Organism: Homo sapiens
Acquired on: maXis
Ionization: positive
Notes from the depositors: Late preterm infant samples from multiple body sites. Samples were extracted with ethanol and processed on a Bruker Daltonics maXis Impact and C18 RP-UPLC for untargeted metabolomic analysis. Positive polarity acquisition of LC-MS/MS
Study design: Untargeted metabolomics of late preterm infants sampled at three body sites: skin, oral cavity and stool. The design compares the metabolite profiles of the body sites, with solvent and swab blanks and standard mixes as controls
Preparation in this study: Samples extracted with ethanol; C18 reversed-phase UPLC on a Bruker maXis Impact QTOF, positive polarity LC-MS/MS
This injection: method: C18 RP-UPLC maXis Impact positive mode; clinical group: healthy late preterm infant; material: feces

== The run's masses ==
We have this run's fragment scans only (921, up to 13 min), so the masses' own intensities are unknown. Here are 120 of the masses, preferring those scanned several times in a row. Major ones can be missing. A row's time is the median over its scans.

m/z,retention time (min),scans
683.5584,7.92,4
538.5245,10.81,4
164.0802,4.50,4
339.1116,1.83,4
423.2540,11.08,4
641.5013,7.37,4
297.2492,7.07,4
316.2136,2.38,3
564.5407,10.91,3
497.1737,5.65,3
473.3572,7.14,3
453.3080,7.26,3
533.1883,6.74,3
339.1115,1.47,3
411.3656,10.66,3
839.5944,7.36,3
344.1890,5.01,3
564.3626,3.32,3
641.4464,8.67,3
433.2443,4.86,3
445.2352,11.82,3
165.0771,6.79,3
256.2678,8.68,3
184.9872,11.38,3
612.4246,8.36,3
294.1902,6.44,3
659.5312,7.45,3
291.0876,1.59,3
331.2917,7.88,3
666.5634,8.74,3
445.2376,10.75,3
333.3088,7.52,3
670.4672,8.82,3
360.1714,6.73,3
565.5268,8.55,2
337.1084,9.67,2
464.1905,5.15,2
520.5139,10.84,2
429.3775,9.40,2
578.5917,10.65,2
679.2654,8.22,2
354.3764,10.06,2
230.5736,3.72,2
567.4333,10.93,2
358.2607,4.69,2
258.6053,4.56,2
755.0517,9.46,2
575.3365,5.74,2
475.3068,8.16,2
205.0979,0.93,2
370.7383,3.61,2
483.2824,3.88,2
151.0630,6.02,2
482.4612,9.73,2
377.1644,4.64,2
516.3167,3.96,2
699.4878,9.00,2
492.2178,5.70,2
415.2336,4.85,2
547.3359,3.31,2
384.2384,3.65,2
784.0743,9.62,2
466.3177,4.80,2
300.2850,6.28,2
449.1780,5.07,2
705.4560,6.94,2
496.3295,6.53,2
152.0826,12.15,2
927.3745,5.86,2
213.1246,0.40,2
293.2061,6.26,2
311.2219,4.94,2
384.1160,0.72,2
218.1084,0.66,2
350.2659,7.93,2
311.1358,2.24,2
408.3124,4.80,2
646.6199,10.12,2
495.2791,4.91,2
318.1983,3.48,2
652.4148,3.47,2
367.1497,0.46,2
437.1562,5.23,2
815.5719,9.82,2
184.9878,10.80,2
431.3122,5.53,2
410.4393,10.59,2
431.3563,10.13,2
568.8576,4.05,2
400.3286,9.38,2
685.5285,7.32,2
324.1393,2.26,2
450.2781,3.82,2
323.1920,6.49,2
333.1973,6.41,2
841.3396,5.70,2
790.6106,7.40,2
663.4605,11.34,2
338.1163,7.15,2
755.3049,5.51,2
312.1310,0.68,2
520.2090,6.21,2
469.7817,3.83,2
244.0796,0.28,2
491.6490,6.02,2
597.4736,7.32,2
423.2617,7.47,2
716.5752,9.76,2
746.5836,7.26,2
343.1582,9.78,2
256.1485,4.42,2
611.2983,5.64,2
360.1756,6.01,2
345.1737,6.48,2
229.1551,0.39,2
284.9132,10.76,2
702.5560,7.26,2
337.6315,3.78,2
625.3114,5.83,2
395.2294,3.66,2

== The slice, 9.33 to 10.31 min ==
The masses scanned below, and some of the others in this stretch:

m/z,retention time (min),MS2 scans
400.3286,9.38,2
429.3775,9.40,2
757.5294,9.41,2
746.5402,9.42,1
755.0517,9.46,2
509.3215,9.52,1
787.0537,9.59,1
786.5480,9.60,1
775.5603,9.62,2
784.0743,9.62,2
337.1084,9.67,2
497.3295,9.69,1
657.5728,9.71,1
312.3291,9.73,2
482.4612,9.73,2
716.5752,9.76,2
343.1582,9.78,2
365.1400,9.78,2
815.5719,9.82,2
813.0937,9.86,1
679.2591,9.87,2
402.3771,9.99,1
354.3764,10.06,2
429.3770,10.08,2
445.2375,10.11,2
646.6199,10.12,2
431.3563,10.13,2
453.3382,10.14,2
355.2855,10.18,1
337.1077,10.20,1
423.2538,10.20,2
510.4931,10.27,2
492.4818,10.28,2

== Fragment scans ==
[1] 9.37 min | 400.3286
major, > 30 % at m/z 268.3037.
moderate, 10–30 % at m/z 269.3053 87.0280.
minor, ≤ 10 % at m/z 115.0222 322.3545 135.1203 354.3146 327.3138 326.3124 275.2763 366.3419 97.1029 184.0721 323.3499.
C23H46NO2S+; most likely C23H45NO2S as [M+H]+. No structure assigned.
Annotated peaks:
- 87.0280: C4H7S+
- 115.0222: C5H7OS+
- 268.3037: C18H38N+

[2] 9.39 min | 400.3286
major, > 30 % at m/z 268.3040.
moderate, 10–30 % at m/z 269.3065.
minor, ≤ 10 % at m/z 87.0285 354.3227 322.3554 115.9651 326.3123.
C23H46NO2S+; most likely C23H45NO2S as [M+H]+. No structure assigned.
Annotated peaks:
- 87.0285: C4H7S+
- 268.3040: C18H38N+
- 354.3227: C22H44NS+ (CH2O2 lost)

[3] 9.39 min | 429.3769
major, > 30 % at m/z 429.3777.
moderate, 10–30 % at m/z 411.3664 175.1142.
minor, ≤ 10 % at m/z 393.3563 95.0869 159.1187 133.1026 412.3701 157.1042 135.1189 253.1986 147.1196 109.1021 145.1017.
Tentatively CCC(CCC(C)C1CCC2C3C(=O)C=C4CC(O)CCC4(C)C3CCC12C)C(C)C or a related isomer (C29H48O2, [M+H]+). Class: Steroids and steroid derivatives.
Candidates for C29H48O2 [M+H]+, with the chance of each:
- CCC(CCC(C)C1CCC2C3C(=O)C=C4CC(O)CCC4(C)C3CCC12C)C(C)C, p=0.35
- CCC(CCC(C)C1CCC2C3C(C=O)=C4CC(O)CCC4(C)C3CCC12C)C(C)C, p=0.07
- Stigmastane-3,6-dione, CCC(CCC(C)C1CCC2C3CC(=O)C4CC(=O)CCC4(C)C3CCC12C)C(C)C, p=0.05
- not listed, p=0.53
Annotated peaks:
- 95.0869: C7H11+
- 109.1021: C8H13+
- 133.1026: C10H13+
- 135.1189: C10H15+
- 145.1017: C11H13+
- 147.1196: C11H15+
- 159.1187: C12H15+
- 175.1142: C12H15O+
- 393.3563: C29H45+ (2 H2O lost)
- 411.3664: C29H47O+ (H2O lost)
- 429.3777: C29H49O2+ precursor

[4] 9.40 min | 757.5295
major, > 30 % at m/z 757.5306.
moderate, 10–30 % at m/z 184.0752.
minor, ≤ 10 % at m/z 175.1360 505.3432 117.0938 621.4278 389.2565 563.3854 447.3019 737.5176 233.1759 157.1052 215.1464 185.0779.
Tentative composition C42H75N2NaO6P+. This ion alone may not settle the call.
Annotated peaks:
- 117.0938: C6H13O2+
- 215.1464: C15H19O+
- 757.5306: C42H75N2NaO6P+ precursor

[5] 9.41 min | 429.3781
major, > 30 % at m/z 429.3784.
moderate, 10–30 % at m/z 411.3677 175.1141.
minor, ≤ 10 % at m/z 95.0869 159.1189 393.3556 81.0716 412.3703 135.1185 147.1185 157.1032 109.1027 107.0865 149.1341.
Tentatively CCC(CCC(C)C1CCC2C3C(=O)C=C4CC(O)CCC4(C)C3CCC12C)C(C)C or a related isomer (C29H48O2, [M+H]+).
Candidates for C29H48O2 [M+H]+, with the chance of each:
- CCC(CCC(C)C1CCC2C3C(=O)C=C4CC(O)CCC4(C)C3CCC12C)C(C)C, p=0.24
- 6alpha-hydroxystigmast-4-en-3-one, CCC(CCC(C)C1CCC2C3CC(O)C4=CC(=O)CCC4(C)C3CCC12C)C(C)C, p=0.10
- CCC(CCC(C)C1CCC2C3C(C=O)=C4CC(O)CCC4(C)C3CCC12C)C(C)C, p=0.05
- not listed, p=0.61
Annotated peaks:
- 81.0716: C6H9+
- 95.0869: C7H11+
- 107.0865: C8H11+
- 109.1027: C8H13+
- 135.1185: C10H15+
- 147.1185: C11H15+
- 149.1341: C11H17+
- 157.1032: C12H13+
- 159.1189: C12H15+
- 175.1141: C12H15O+
- 393.3556: C29H45+ (2 H2O lost)
- 411.3677: C29H47O+ (H2O lost)
- 429.3784: C29H49O2+ precursor

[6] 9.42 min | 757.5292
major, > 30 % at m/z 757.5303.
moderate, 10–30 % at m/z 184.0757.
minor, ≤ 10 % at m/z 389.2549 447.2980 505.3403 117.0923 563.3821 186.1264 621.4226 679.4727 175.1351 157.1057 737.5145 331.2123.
Tentative composition C42H75N2NaO6P+. This ion alone may not settle the call.
Annotated peaks:
- 117.0923: C6H13O2+
- 186.1264: C11H17NNa+
- 757.5303: C42H75N2NaO6P+ precursor

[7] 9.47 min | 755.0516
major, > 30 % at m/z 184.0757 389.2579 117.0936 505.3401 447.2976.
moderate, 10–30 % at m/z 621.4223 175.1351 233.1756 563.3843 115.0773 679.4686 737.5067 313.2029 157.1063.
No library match. No formula scored well. Small ions: 117.0936 C6H13O2+.

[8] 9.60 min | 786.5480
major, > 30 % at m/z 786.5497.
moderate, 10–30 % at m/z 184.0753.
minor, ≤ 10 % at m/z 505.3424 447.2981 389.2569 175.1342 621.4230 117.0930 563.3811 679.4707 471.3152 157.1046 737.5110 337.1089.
Tentative composition C44H78NNaO7P+. This ion alone may not settle the call.
Annotated peaks:
- 117.0930: C6H13O2+
- 175.1342: C9H19O3+
- 786.5497: C44H78NNaO7P+ precursor

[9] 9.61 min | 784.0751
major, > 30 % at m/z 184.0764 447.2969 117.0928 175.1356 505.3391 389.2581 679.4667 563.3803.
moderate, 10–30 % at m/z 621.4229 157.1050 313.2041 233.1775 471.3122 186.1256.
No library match. No formula scored well.

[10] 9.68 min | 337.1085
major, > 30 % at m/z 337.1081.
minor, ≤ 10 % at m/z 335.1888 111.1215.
Tentative composition C18H18NaO5+. This scan alone may not settle the call.

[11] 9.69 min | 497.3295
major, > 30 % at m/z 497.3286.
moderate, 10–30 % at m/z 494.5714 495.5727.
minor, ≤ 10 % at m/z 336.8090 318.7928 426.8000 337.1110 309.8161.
Composition C29H46NaO5+; not identified further. This ion alone may not settle the call.

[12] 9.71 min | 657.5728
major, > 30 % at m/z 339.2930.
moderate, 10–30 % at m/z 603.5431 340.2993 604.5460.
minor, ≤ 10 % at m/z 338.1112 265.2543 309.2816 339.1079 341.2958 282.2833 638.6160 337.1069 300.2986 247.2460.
Tentative composition C39H77O7+.
Annotated peaks:
- 265.2543: C18H33O+
- 309.2816: C20H37O2+
- 339.2930: C21H39O3+
- 603.5431: C39H71O4+ (3 H2O lost)

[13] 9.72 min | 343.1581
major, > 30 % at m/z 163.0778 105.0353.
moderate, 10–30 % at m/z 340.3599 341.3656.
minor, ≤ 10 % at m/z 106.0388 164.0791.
[M+H]+ of C20H22O5; best candidate, uncertain: Di(propylene glycol) dibenzoate, CC(COCC(C)OC(=O)c1ccccc1)OC(=O)c1ccccc1. Class: Benzene and substituted derivatives.
Candidates for C20H22O5 [M+H]+, with the chance of each:
- Di(propylene glycol) dibenzoate, CC(COCC(C)OC(=O)c1ccccc1)OC(=O)c1ccccc1, p=0.59
- 2-(2-benzoyloxypropoxy)propyl benzoate, CC(COC(=O)c1ccccc1)OCC(C)OC(=O)c1ccccc1, p=0.11
- 3-(3-benzoyloxypropoxy)propyl benzoate, O=C(OCCCOCCCOC(=O)c1ccccc1)c1ccccc1, p=0.10
- 2-(1-benzoyloxypropan-2-yloxy)propyl benzoate, CC(COC(=O)c1ccccc1)OC(C)COC(=O)c1ccccc1, p=0.09
- not listed, p=0.11
Annotated peaks:
- 105.0353: C7H5O+
- 163.0778: C10H11O2+

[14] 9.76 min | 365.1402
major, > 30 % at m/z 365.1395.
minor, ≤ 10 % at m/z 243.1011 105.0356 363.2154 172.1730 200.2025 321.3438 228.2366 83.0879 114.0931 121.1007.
Tentative composition C20H22NaO5+. This scan alone may not settle the call.
Annotated peaks:
- 83.0879: C6H11+
- 105.0356: C7H5O+
- 365.1395: C20H22NaO5+ precursor

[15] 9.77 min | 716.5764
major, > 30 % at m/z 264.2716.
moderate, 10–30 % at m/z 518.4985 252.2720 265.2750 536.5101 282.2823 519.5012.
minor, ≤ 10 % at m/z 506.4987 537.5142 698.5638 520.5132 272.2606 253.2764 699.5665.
C40H78NO9+; most likely C40H77NO9 as [M+H]+. No structure assigned. Class: Sphingolipids.
Annotated peaks:
- 252.2720: C17H34N+
- 264.2716: C18H34N+
- 272.2606: C16H34NO2+
- 282.2823: C18H36NO+
- 506.4987: C33H64NO2+
- 518.4985: C34H64NO2+
- 520.5132: C34H66NO2+
- 536.5101: C34H66NO3+
- 698.5638: C40H76NO8+ (H2O lost)

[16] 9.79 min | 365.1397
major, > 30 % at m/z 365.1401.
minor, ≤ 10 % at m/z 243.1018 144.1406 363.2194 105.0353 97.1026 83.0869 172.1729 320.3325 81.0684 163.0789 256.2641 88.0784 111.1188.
Tentative composition C20H22NaO5+. This scan alone may not settle the call.

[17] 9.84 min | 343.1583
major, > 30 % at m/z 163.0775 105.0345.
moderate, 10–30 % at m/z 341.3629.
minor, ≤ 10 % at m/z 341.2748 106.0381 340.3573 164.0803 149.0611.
[M+H]+ of C20H22O5; best candidate, uncertain: Di(propylene glycol) dibenzoate, CC(COCC(C)OC(=O)c1ccccc1)OC(=O)c1ccccc1. Class: Benzene and substituted derivatives.
Candidates for C20H22O5 [M+H]+, with the chance of each:
- Di(propylene glycol) dibenzoate, CC(COCC(C)OC(=O)c1ccccc1)OC(=O)c1ccccc1, p=0.60
- 2-(2-benzoyloxypropoxy)propyl benzoate, CC(COC(=O)c1ccccc1)OCC(C)OC(=O)c1ccccc1, p=0.11
- 3-(3-benzoyloxypropoxy)propyl benzoate, O=C(OCCCOCCCOC(=O)c1ccccc1)c1ccccc1, p=0.10
- 2-(1-benzoyloxypropan-2-yloxy)propyl benzoate, CC(COC(=O)c1ccccc1)OC(C)COC(=O)c1ccccc1, p=0.09
- not listed, p=0.10
Annotated peaks:
- 105.0345: C7H5O+
- 163.0775: C10H11O2+

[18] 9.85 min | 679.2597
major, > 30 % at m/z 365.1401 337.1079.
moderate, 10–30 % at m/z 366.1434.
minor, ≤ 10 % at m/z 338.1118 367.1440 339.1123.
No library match. Ranked ion formulas (unconfirmed): C33H43O15+, score 0.26; C31H44NaO15+, score 0.10.

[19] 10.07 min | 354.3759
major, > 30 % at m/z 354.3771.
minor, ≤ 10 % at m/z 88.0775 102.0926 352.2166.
C23H48NO+; most likely C23H47NO as [M+H]+. No structure assigned. This scan alone may not settle the call.
Candidates for C23H47NO [M+H]+, with the chance of each:
- N-undecyldodecanamide, CCCCCCCCCCCNC(=O)CCCCCCCCCCC, p=0.06
- N-methyldocosanamide, CCCCCCCCCCCCCCCCCCCCCC(=O)NC, p=0.05
- not listed, p=0.89
Annotated peaks:
- 88.0775: C4H10NO+
- 102.0926: C5H12NO+
- 354.3771: C23H48NO+ precursor

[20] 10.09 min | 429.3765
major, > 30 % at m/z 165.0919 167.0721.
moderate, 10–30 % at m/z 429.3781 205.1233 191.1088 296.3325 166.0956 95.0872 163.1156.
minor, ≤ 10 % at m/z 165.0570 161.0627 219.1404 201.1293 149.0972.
Tentative composition C29H49O2+.
Annotated peaks:
- 95.0872: C7H11+
- 149.0972: C10H13O+
- 161.0627: C10H9O2+
- 165.0919: C10H13O2+
- 191.1088: C12H15O2+
- 201.1293: C14H17O+
- 205.1233: C13H17O2+
- 219.1404: C14H19O2+
- 429.3781: C29H49O2+ precursor

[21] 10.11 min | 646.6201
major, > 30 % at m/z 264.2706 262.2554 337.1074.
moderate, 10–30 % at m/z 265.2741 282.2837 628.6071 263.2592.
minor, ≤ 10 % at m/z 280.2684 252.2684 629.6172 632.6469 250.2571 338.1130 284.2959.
[M+H]+ of Cer 42:3;O2, C42H79NO3 (rule-based lipid annotation).
Annotated peaks:
- 250.2571: C17H32N+
- 252.2684: C17H34N+
- 262.2554: C18H32N+
- 264.2706: C18H34N+
- 280.2684: C18H34NO+
- 282.2837: C18H36NO+
- 628.6071: C42H78NO2+ (H2O lost)

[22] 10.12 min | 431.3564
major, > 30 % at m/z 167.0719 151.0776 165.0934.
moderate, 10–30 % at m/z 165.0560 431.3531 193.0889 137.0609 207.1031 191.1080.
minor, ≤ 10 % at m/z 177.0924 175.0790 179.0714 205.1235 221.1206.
C28H47O3+; most likely C28H46O3 as [M+H]+. No structure assigned.
Candidates for C28H46O3 [M+H]+, with the chance of each:
- CC1=C(C)C2=C(CCC(C)(CCCC(C)CCCC(C)CCCC(C)C)O2)C(=O)C1=O, p=0.11
- CC(=CCC1=C(O)C(C)=C(C)C(=O)C1=O)CCCC(C)CCCC(C)CCCC(C)C, p=0.06
- Cc1c(O)cc2c(c1C)OC(C)(CCCC(C)CCCC(C)CCCC(C)C)CC2=O, p=0.05
- Cc1c(O)cc2c(c1C=O)OC(C)(CCCC(C)CCCC(C)CCCC(C)C)CC2, p=0.03
- not listed, p=0.75
Annotated peaks:
- 137.0609: C8H9O2+
- 151.0776: C9H11O2+
- 165.0560: C9H9O3+
- 165.0934: C10H13O2+
- 167.0719: C9H11O3+
- 177.0924: C11H13O2+
- 179.0714: C10H11O3+
- 191.1080: C12H15O2+
- 193.0889: C11H13O3+
- 205.1235: C13H17O2+
- 207.1031: C12H15O3+
- 221.1206: C13H17O3+
- 431.3531: C28H47O3+ precursor

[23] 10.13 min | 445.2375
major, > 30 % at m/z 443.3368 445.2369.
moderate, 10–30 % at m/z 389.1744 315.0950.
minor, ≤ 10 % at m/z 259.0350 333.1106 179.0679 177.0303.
Tentative composition C20H39NaO7P+. Some main peaks are unassigned, so the spectrum may be mixed.

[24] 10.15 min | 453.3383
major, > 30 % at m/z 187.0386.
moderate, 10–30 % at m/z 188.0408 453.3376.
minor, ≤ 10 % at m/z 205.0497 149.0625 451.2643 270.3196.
Elutes with scan 22, and the two masses fit one molecule, C28H46O3, as [M+H]+ there and [M+Na]+ here. The ion is then C28H46NaO3+.
Candidates for C28H46O3 [M+Na]+, with the chance of each:
- Cc1c(O)cc2c(c1C=O)OC(C)(CCCC(C)CCCC(C)CCCC(C)C)CC2, p=0.11
- Cc1cc(O)c(C=O)c2c1OC(C)(CCCC(C)CCCC(C)CCCC(C)C)CC2, p=0.10
- CC(=O)c1c(O)ccc2c1OC(C)(CCCC(C)CCCC(C)CCCC(C)C)CC2, p=0.06
- CC(=O)c1cc2c(cc1O)OC(C)(CCCC(C)CCCC(C)CCCC(C)C)CC2, p=0.04
- not listed, p=0.69

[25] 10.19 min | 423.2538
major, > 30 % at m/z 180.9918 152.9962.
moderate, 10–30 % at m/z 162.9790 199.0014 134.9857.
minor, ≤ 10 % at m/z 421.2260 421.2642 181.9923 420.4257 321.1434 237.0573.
C20H40O7P+; most likely C20H39O7P as [M+H]+. No structure assigned. This scan alone may not settle the call.
Candidates for C20H39O7P [M+H]+, with the chance of each:
- dibutyl 2-dibutoxyphosphorylbutanedioate, CCCCOC(=O)CC(C(=O)OCCCC)P(=O)(OCCCC)OCCCC, p=0.30
- (1,4-dioctoxy-1,4-dioxobutan-2-yl)phosphonic acid, CCCCCCCCOC(=O)CC(C(=O)OCCCCCCCC)P(=O)(O)O, p=0.11
- not listed, p=0.59
Annotated peaks:
- 134.9857: C3H4O4P+
- 152.9962: C3H6O5P+
- 162.9790: C4H4O5P+
- 180.9918: C4H6O6P+
- 199.0014: C4H8O7P+

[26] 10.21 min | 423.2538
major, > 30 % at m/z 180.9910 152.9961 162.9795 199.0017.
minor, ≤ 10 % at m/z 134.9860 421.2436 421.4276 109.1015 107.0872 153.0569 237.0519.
C20H40O7P+; most likely C20H39O7P as [M+H]+. No structure assigned. This scan alone may not settle the call.
Candidates for C20H39O7P [M+H]+, with the chance of each:
- dibutyl 2-dibutoxyphosphorylbutanedioate, CCCCOC(=O)CC(C(=O)OCCCC)P(=O)(OCCCC)OCCCC, p=0.30
- (1,4-dioctoxy-1,4-dioxobutan-2-yl)phosphonic acid, CCCCCCCCOC(=O)CC(C(=O)OCCCCCCCC)P(=O)(O)O, p=0.11
- not listed, p=0.59
Annotated peaks:
- 107.0872: C8H11+
- 109.1015: C8H13+
- 134.9860: C3H4O4P+
- 152.9961: C3H6O5P+
- 153.0569: C8H9O3+
- 162.9795: C4H4O5P+
- 180.9910: C4H6O6P+
- 237.0519: C8H14O6P+

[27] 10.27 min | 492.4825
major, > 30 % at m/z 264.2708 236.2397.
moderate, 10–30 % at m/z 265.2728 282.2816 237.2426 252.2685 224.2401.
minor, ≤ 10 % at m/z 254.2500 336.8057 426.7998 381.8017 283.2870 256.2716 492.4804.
Level 3: Cer 32:1;O2 | C32H63NO3 | [M+H-H2O]+.
Annotated peaks:
- 224.2401: C15H30N+
- 236.2397: C16H30N+
- 252.2685: C17H34N+
- 254.2500: C16H32NO+
- 264.2708: C18H34N+
- 282.2816: C18H36NO+
- 492.4804: C32H62NO2+ precursor

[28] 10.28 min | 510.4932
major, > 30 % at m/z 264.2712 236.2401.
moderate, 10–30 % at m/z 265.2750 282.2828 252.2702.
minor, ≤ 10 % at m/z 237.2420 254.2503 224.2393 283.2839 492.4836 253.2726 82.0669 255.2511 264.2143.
Elutes with scan 27, and together they fit one molecule, C32H63NO3, as [M+H-H2O]+ there and [M+H]+ here. Lipid: Cer 32:1;O2 (C32H63NO3, [M+H]+).
Annotated peaks:
- 224.2393: C15H30N+
- 236.2401: C16H30N+
- 252.2702: C17H34N+
- 254.2503: C16H32NO+
- 264.2712: C18H34N+
- 282.2828: C18H36NO+

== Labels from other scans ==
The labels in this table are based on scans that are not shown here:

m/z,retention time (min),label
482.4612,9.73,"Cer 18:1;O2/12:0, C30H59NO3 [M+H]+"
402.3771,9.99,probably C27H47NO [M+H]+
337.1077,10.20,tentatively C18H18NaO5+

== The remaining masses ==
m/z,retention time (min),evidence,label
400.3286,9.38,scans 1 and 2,probably C23H45NO2S [M+H]+
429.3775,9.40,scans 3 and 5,"tentatively CCC(CCC(C)C1CCC2C3C(=O)C=C4CC(O)CCC4(C)C3CCC12C)C(C)C or an isomer, C29H48O2 [M+H]+"
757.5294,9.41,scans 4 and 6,tentatively C42H75N2NaO6P+
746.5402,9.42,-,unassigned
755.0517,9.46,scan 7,unassigned
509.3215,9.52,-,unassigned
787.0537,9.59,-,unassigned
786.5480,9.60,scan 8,tentatively C44H78NNaO7P+
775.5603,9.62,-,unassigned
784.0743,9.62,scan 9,unassigned
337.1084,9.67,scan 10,tentatively C18H18NaO5+
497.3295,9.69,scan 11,probably C29H46NaO5+
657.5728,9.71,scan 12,tentatively C39H77O7+
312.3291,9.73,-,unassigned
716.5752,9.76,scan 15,probably C40H77NO9 [M+H]+
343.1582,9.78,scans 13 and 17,"tentatively Di(propylene glycol) dibenzoate, C20H22O5 [M+H]+, usually a lab contaminant"
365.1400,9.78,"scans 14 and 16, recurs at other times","tentatively C20H22NaO5+ (perhaps background, or a peak's tail)"
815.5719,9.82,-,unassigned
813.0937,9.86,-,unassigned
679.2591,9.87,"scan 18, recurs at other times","unassigned (perhaps background, or a peak's tail)"
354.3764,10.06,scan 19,probably C23H47NO [M+H]+
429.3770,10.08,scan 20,tentatively C29H49O2+
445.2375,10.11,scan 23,tentatively C20H39NaO7P+ (the spectrum may be mixed)
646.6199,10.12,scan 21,"Cer 42:3;O2, C42H79NO3 [M+H]+"
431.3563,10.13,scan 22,probably C28H46O3 [M+H]+
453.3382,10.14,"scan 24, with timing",probably [M+Na]+ of the molecule that gives 431.3563 (C28H46O3)
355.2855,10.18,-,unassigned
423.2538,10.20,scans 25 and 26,probably C20H39O7P [M+H]+
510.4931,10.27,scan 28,"Cer 32:1;O2, C32H63NO3 [M+H]+"
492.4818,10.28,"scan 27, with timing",probably [M+H-H2O]+ of the molecule that gives 510.4931 (Cer 32:1;O2)

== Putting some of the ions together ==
- At 10.13 min, 2 masses probably come from one molecule, C28H46O3: 431.3563 [M+H]+ and 453.3382 [M+Na]+.
- At 10.27 min, 2 masses probably come from one molecule, Cer 32:1;O2 (C32H63NO3): 510.4931 [M+H]+ and 492.4818 [M+H-H2O]+.